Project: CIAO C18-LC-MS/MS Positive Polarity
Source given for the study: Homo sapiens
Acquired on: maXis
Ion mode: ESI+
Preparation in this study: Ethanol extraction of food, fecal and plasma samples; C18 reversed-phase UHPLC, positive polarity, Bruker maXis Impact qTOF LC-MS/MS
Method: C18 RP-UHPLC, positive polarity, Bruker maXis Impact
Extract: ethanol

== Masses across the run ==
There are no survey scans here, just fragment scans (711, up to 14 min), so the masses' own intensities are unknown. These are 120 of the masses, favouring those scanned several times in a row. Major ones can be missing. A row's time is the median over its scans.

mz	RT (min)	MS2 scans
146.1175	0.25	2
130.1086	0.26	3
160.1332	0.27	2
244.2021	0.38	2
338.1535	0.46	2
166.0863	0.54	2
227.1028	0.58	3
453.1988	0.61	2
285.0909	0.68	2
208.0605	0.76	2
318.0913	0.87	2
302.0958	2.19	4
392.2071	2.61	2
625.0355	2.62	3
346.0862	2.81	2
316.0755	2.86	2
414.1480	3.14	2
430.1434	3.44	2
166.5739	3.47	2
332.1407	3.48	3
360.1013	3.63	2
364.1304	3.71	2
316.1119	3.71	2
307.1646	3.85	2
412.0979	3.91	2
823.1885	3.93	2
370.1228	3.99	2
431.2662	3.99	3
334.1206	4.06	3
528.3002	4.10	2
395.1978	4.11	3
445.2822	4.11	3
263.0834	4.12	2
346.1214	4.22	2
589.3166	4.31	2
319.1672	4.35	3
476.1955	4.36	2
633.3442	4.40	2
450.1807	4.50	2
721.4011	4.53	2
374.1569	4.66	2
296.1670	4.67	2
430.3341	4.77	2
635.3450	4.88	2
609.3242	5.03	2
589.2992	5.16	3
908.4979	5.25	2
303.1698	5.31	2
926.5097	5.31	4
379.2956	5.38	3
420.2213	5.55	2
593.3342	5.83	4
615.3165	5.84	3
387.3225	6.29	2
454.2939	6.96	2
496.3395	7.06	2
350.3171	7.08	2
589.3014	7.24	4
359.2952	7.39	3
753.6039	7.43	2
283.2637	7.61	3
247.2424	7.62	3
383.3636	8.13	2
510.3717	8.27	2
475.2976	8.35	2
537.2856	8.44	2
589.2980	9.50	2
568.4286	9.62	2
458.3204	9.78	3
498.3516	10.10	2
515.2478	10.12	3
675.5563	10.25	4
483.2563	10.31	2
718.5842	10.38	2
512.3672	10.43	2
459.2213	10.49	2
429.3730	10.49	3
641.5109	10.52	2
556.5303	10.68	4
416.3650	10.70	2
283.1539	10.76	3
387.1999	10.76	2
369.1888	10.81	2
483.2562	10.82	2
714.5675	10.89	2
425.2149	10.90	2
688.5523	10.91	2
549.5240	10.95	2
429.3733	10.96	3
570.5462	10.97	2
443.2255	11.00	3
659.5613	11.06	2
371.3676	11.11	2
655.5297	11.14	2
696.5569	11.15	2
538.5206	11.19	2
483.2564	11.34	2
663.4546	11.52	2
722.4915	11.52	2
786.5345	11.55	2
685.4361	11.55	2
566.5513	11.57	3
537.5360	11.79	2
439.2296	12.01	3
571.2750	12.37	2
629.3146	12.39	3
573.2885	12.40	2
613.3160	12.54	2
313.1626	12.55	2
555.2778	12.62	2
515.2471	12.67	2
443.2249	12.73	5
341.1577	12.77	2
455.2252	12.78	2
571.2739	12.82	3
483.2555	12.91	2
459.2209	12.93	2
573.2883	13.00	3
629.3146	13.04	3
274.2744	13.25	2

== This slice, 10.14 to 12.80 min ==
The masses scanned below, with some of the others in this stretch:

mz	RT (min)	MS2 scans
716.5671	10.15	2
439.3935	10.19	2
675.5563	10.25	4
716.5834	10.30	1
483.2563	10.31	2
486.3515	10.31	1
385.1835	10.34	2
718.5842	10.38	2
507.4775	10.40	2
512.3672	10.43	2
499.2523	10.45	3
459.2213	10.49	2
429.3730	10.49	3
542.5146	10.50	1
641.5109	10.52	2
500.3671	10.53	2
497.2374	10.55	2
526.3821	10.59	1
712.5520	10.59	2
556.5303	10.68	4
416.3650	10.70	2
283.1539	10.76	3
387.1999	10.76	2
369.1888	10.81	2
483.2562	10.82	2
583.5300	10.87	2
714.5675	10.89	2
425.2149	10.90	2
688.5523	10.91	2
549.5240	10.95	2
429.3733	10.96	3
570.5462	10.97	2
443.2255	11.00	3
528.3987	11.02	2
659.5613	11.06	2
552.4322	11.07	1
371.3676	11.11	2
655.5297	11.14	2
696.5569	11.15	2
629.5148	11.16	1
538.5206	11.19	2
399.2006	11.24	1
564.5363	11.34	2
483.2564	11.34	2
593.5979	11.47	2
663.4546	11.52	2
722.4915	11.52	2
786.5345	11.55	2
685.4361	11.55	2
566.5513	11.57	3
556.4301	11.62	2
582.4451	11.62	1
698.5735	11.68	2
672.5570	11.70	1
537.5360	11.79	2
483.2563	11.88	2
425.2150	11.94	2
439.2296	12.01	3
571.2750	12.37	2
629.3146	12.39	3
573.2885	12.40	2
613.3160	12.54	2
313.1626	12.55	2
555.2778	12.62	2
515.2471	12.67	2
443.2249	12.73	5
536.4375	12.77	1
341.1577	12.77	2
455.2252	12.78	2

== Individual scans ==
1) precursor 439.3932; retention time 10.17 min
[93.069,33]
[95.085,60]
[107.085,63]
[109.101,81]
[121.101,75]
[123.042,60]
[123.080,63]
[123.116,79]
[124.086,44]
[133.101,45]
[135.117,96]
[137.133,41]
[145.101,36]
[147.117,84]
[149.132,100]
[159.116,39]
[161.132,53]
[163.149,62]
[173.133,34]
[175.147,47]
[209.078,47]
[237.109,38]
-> Ion formula probably C31H51O+. This scan alone may not settle the call.
Peaks:
175.147: C13H19+
173.133: C13H17+
163.149: C12H19+
161.132: C12H17+
159.116: C12H15+
149.132: C11H17+
147.117: C11H15+
145.101: C11H13+
137.133: C10H17+
135.117: C10H15+
133.101: C10H13+
123.116: C9H15+
121.101: C9H13+
109.101: C8H13+
107.085: C8H11+
95.085: C7H11+
93.069: C7H9+

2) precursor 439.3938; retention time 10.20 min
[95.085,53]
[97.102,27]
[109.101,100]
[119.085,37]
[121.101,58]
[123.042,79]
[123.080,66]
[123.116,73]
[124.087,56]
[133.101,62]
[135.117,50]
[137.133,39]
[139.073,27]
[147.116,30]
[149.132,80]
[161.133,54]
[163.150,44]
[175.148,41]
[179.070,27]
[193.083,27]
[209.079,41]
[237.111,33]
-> Composition C31H51O+; not identified further. This scan alone may not settle the call.
Peaks:
175.148: C13H19+
161.133: C12H17+
149.132: C11H17+
147.116: C11H15+
137.133: C10H17+
135.117: C10H15+
133.101: C10H13+
123.116: C9H15+
121.101: C9H13+
119.085: C9H11+
109.101: C8H13+
97.102: C7H13+
95.085: C7H11+

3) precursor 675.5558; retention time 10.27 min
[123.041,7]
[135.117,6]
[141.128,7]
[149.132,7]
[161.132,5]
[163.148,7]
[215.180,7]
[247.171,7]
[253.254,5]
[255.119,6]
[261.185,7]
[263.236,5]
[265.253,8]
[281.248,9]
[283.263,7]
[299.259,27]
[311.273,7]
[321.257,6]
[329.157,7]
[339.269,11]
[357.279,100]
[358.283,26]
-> Ion formula probably C42H75O6+. Likely class: Steroids and steroid derivatives. This scan alone may not settle the call.
Peaks:
357.279: C24H37O2+
339.269: C24H35O+
321.257: C24H33+
311.273: C23H35+
299.259: C18H35O3+
283.263: C18H35O2+
281.248: C18H33O2+
265.253: C18H33O+
263.236: C18H31O+
261.185: C17H25O2+
215.180: C16H23+
163.148: C12H19+
161.132: C12H17+
149.132: C11H17+
141.128: C9H17O+
135.117: C10H15+

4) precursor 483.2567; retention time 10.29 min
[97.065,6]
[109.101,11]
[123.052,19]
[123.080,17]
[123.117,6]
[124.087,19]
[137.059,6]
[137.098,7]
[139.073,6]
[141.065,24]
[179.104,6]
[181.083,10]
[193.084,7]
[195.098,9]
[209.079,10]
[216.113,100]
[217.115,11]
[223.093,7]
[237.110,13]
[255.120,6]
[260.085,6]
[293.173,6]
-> Fragments with one fitting formula: 123.117 C9H15+, 109.101 C8H13+, 97.065 C6H9O+.

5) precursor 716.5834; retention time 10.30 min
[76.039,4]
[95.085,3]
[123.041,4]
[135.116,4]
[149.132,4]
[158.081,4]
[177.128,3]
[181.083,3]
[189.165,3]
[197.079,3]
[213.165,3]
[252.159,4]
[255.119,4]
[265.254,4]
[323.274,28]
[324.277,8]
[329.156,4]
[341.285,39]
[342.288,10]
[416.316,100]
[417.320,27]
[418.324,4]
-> Ion C44H78NO6+, likely [M+H]+ of C44H77NO6; structure open. Likely class: Steroids and steroid derivatives.
Peaks:
416.316: C26H42NO3+
341.285: C24H37O+
323.274: C24H35+
158.081: C7H12NO3+
149.132: C11H17+
135.116: C10H15+
76.039: C2H6NO2+
Structure candidates for C44H77NO6 [M+H]+, most likely first:
CCCCCCC(O)CCCCCCCCCCC(=O)OC1CCC2(C)C(CCC3C2CCC2(C)C(C(C)CCC(=O)NCC(=O)O)CCC32)C1 (in silico) 0.17
not listed 0.83

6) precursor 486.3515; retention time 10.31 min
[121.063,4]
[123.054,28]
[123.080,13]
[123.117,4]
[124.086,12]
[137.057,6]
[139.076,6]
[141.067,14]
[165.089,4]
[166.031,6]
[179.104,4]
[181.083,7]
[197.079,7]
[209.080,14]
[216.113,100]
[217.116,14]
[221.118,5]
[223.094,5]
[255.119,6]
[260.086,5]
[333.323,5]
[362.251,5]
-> Fragments with one fitting formula: 139.076 C8H11O2+, 124.086 C6H10N3+.

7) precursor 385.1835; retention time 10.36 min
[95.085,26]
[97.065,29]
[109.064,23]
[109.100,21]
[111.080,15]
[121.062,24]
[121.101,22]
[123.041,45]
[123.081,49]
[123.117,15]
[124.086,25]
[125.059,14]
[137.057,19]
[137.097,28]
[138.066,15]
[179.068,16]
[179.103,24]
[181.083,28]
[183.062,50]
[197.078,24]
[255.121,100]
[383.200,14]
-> Ion formula probably C17H30NaO8+. This scan alone may not settle the call.
Peaks:
255.121: C11H20NaO5+
183.062: C7H12NaO4+
181.083: C8H14NaO3+
179.068: C8H12NaO3+
137.097: C9H13O+
125.059: C7H9O2+
123.117: C9H15+
121.101: C9H13+
121.062: C6H10NaO+
111.080: C7H11O+
109.100: C8H13+
109.064: C7H9O+
97.065: C6H9O+
95.085: C7H11+

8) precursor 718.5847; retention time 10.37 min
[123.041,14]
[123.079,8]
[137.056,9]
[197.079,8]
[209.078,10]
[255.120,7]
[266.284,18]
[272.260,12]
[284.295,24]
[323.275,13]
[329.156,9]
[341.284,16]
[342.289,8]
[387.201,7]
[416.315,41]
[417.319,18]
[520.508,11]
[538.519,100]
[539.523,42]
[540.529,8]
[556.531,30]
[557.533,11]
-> Ion formula probably C40H80NO9+. This ion alone may not settle the call.
Peaks:
556.531: C34H70NO4+
538.519: C34H68NO3+
520.508: C34H66NO2+
387.201: C19H31O8+
341.284: C24H37O+
284.295: C18H38NO+
266.284: C18H36N+

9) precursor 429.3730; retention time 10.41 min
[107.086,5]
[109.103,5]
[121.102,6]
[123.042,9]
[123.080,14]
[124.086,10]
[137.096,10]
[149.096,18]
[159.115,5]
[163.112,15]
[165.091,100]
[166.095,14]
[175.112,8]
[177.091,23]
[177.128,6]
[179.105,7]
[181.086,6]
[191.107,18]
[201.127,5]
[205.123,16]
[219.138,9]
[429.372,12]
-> Ion formula probably C29H49O2+.
Peaks:
429.372: C29H49O2+ precursor
219.138: C14H19O2+
205.123: C13H17O2+
201.127: C14H17O+
191.107: C12H15O2+
177.128: C12H17O+
177.091: C11H13O2+
175.112: C12H15O+
165.091: C10H13O2+
163.112: C11H15O+
149.096: C10H13O+
137.096: C9H13O+
121.102: C9H13+
107.086: C8H11+

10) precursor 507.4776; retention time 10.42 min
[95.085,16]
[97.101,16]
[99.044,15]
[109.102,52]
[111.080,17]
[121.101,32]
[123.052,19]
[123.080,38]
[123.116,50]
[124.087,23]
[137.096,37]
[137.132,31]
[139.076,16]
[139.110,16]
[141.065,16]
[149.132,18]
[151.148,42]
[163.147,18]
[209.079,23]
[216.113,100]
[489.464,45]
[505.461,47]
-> Fragments with one fitting formula: 163.147 C12H19+, 151.148 C11H19+, 149.132 C11H17+, 141.065 C6H9N2O2+, 139.076 C8H11O2+, 137.132 C10H17+, 124.087 C6H10N3+, 123.116 C9H15+, 121.101 C9H13+, 109.102 C8H13+, 99.044 C5H7O2+, 97.101 C7H13+, 95.085 C7H11+.

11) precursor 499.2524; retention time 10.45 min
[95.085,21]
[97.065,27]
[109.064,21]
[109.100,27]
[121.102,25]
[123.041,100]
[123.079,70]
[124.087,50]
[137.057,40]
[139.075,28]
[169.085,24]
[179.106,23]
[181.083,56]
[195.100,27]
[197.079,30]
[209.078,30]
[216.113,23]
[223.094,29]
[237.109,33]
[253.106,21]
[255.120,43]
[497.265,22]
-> Ion formula probably C23H40NaO10+.
Peaks:
255.120: C11H20NaO5+
253.106: C13H17O5+
237.109: C11H18NaO4+
223.094: C10H16NaO4+
216.113: C14H16O2+•
195.100: C9H16NaO3+
181.083: C8H14NaO3+
179.106: C11H15O2+
139.075: C8H11O2+
121.102: C9H13+
109.064: C7H9O+
97.065: C6H9O+
95.085: C7H11+

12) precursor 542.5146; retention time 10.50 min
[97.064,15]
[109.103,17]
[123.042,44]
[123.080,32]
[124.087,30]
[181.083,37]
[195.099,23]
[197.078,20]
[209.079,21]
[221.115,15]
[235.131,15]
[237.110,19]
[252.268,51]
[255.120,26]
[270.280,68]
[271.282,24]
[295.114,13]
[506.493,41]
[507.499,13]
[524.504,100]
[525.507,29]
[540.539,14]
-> Ion C33H68NO4+, likely [M+H]+ of C33H67NO4; structure open.

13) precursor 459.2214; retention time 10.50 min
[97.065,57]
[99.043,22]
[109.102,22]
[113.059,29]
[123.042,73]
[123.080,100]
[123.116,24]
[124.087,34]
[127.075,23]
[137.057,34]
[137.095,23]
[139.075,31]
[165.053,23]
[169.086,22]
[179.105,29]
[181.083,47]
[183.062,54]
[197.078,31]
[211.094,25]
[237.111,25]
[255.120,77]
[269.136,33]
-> Fragments with one fitting formula: 169.086 C9H13O3+, 124.087 C6H10N3+, 113.059 C6H9O2+, 97.065 C6H9O+.

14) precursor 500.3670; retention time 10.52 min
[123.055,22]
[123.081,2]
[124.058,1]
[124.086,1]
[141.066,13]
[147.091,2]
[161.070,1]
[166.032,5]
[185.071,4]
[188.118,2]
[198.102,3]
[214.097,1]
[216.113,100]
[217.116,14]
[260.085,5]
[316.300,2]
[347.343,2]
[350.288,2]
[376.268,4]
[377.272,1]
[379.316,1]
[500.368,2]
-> Fragments with one fitting formula: 141.066 C6H9N2O2+, 123.055 C6H7N2O+.

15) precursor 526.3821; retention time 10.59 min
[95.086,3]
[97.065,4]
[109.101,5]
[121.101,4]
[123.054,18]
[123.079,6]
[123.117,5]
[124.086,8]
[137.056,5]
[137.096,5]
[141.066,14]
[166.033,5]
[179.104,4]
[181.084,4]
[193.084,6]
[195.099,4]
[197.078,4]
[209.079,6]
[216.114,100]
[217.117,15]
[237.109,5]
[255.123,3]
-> Fragments with one fitting formula: 141.066 C6H9N2O2+, 124.086 C6H10N3+.

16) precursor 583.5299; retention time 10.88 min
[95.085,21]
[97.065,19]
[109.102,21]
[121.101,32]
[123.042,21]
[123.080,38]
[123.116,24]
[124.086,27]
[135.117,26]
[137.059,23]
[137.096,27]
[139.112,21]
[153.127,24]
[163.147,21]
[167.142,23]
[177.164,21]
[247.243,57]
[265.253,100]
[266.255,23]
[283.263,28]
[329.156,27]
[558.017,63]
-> [M+H]+ of C36H70O5; a weak lead is 12-(12-hydroxyoctadecanoyloxy)octadecanoic acid, CCCCCCC(O)CCCCCCCCCCC(=O)OC(CCCCCC)CCCCCCCCCCC(=O)O or something close to it.

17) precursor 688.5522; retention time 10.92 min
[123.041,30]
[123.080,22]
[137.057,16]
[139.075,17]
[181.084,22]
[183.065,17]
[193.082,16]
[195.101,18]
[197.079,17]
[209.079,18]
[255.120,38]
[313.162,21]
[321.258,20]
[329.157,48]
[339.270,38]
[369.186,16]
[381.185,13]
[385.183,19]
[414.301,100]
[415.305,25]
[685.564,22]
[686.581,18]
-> [M+H]+ of C42H73NO6; a weak lead is CCCCCCCCCCCCCCCC(=O)OC1CCC2(C)C(CCC3C2CC(O)C2(C)C(C(C)CCC(=O)NCC(=O)O)CCC32)C1 or something close to it.

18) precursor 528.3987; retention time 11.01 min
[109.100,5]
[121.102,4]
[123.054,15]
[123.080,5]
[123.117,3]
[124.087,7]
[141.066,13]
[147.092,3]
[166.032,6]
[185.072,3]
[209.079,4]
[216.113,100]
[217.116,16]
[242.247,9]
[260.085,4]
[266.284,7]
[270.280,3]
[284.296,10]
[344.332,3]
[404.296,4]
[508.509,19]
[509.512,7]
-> Fragments with one fitting formula: 141.066 C6H9N2O2+, 124.087 C6H10N3+.

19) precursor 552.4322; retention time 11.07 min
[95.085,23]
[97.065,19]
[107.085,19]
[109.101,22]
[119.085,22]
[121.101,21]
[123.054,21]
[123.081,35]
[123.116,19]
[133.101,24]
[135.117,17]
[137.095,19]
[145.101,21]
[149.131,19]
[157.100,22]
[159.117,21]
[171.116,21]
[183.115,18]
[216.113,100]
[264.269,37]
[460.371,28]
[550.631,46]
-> Fragments with one fitting formula: 159.117 C12H15+, 157.100 C12H13+, 145.101 C11H13+, 135.117 C10H15+, 133.101 C10H13+, 123.116 C9H15+, 121.101 C9H13+, 119.085 C9H11+, 109.101 C8H13+, 107.085 C8H11+, 97.065 C6H9O+.

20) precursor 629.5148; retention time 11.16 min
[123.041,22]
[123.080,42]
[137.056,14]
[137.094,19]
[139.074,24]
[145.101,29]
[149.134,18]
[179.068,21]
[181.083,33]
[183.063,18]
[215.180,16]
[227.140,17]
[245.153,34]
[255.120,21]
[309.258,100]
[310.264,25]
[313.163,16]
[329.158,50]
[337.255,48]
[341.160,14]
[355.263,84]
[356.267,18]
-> Fragments with one fitting formula: 145.101 C11H13+.

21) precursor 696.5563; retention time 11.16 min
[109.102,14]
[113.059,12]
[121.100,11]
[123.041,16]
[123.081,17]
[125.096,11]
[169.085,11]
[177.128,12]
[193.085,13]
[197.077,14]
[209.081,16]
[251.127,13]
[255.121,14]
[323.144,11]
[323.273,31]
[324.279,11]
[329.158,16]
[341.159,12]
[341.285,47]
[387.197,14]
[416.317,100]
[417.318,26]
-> Ion formula probably C44H74NO5+.
Peaks:
416.317: C26H42NO3+
323.273: C24H35+
251.127: C14H19O4+
177.128: C12H17O+
169.085: C9H13O3+
125.096: C8H13O+
113.059: C6H9O2+
109.102: C8H13+
Structure candidates for C44H73NO5 [M+H]+, most likely first:
CCCCCC=CCC=CCCCCCCCC(=O)OC1CCC2(C)C(CCC3C2CCC2(C)C(C(C)CCC(=O)NCC(=O)O)CCC32)C1 0.15
CCCCCC=CCC=CCCCCCCCC(=O)OC(COC(=O)CCCCCCCC=CCCCCCCCCO)Nc1ccccc1 (in silico) 0.06
not listed 0.79

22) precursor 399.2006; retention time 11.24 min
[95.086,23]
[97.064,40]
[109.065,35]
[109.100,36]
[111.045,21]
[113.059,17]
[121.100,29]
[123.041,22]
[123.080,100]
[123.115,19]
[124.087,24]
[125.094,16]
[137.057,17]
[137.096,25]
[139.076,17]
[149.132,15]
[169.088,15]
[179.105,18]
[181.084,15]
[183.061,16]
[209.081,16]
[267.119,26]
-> Fragments with one fitting formula: 149.132 C11H17+, 139.076 C8H11O2+, 137.096 C9H13O+, 124.087 C6H10N3+, 109.100 C8H13+, 109.065 C7H9O+, 95.086 C7H11+.

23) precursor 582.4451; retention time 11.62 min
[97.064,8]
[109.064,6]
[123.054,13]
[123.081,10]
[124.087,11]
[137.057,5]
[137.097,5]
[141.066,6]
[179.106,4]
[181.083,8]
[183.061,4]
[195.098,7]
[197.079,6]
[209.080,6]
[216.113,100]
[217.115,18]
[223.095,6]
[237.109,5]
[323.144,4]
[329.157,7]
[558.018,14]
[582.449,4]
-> Fragments with one fitting formula: 141.066 C6H9N2O2+.

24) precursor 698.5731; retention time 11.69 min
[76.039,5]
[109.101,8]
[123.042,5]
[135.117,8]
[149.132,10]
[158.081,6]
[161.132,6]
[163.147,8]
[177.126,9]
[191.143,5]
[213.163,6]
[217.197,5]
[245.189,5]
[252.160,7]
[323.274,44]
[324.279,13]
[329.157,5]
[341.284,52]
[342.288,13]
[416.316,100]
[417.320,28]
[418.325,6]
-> [M+H]+ of C44H75NO5; a weak lead is CCCCCCCCC=CCCCCCCCC(=O)OC1CCC2(C)C(CCC3C2CCC2(C)C(C(C)CCC(=O)NCC(=O)O)CCC32)C1 or something close to it. Likely class: Steroids and steroid derivatives.
Peaks:
416.316: C26H42NO3+
341.284: C24H37O+
323.274: C24H35+
252.160: C14H22NO3+
213.163: C16H21+
191.143: C13H19O+
177.126: C12H17O+
161.132: C12H17+
158.081: C7H12NO3+
149.132: C11H17+
135.117: C10H15+
109.101: C8H13+
76.039: C2H6NO2+

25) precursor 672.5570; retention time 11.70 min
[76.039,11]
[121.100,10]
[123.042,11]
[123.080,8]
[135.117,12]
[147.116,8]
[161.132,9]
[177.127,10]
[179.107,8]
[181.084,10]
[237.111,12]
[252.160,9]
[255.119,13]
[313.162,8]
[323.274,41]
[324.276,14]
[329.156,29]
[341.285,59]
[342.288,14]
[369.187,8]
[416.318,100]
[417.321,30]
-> Composition C42H74NO5+; not identified further. This scan alone may not settle the call.

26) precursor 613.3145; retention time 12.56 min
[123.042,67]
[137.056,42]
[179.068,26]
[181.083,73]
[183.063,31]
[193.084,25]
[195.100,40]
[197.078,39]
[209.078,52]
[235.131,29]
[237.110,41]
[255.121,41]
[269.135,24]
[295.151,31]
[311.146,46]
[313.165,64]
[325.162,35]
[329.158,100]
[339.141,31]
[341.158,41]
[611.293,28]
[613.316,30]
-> Candidate ion formulas, none certain: C36H46NaO7+ 0.12.

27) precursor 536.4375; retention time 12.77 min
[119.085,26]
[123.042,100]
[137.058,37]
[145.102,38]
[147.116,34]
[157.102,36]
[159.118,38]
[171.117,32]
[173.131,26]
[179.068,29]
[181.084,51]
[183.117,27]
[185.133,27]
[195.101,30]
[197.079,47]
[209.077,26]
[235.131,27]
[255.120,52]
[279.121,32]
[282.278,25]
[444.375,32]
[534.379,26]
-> Fragments with one fitting formula: 171.117 C13H15+, 157.102 C12H13+, 147.116 C11H15+.

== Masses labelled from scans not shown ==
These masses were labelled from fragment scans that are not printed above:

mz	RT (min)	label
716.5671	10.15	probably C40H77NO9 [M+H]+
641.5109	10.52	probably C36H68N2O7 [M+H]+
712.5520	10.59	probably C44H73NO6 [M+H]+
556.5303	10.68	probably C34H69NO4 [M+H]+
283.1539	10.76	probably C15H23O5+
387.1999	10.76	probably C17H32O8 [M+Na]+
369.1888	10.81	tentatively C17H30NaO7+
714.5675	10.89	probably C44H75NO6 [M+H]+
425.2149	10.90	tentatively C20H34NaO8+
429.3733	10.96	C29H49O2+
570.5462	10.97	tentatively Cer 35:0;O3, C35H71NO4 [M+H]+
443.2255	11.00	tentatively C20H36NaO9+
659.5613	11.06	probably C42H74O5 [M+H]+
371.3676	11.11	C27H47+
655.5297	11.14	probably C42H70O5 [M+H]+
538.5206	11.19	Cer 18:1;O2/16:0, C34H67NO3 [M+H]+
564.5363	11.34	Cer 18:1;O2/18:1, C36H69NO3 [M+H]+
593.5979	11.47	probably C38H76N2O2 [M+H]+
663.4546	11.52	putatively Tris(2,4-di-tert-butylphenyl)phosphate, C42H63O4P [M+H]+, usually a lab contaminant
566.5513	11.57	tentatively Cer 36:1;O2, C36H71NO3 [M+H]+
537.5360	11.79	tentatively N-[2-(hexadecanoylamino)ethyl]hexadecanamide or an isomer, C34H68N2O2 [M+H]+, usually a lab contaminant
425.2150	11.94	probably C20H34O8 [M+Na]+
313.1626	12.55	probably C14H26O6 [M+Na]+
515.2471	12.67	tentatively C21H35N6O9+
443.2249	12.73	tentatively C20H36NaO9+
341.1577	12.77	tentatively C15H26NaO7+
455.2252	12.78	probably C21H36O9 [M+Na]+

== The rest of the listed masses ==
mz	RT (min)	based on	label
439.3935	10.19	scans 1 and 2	tentatively C31H51O+
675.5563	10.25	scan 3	tentatively C42H75O6+
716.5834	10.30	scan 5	probably C44H77NO6 [M+H]+
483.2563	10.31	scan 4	unassigned
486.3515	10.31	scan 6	unassigned
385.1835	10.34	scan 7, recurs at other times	tentatively C17H30NaO8+ (perhaps background, or a peak's tail)
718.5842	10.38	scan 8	tentatively C40H80NO9+
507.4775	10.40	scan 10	unassigned
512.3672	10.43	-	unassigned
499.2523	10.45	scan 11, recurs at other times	tentatively C23H40NaO10+ (perhaps background, or a peak's tail)
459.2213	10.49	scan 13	unassigned
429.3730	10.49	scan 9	tentatively C29H49O2+
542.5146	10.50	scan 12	probably C33H67NO4 [M+H]+
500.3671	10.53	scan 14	unassigned
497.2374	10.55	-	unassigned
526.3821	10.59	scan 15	unassigned
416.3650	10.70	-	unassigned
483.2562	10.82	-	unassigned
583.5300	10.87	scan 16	tentatively 12-(12-hydroxyoctadecanoyloxy)octadecanoic acid or an isomer, C36H70O5 [M+H]+, usually a lab contaminant
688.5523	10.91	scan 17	tentatively CCCCCCCCCCCCCCCC(=O)OC1CCC2(C)C(CCC3C2CC(O)C2(C)C(C(C)CCC(=O)NCC(=O)O)CCC32)C1 or an isomer, C42H73NO6 [M+H]+
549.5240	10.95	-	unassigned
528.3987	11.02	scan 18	unassigned
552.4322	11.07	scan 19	unassigned
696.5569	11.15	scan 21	tentatively C44H74NO5+
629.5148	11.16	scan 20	unassigned
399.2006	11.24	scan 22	unassigned
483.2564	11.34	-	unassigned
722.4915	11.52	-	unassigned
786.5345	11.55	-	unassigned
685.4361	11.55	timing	probably [M+Na]+ of the molecule that gives 663.4546 (putatively Tris(2,4-di-tert-butylphenyl)phosphate), usually a lab contaminant
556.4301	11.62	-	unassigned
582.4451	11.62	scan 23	unassigned
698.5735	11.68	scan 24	tentatively CCCCCCCCC=CCCCCCCCC(=O)OC1CCC2(C)C(CCC3C2CCC2(C)C(C(C)CCC(=O)NCC(=O)O)CCC32)C1 or an isomer, C44H75NO5 [M+H]+
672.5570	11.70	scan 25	probably C42H74NO5+
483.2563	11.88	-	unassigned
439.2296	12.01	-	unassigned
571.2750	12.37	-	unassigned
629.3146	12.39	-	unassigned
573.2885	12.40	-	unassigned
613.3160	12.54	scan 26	unassigned
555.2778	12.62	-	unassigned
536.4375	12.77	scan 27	unassigned

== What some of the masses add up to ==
- At 11.52 min, 2 masses probably come from one molecule, putatively Tris(2,4-di-tert-butylphenyl)phosphate (C42H63O4P), usually a lab contaminant: 663.4546 [M+H]+ and 685.4361 [M+Na]+.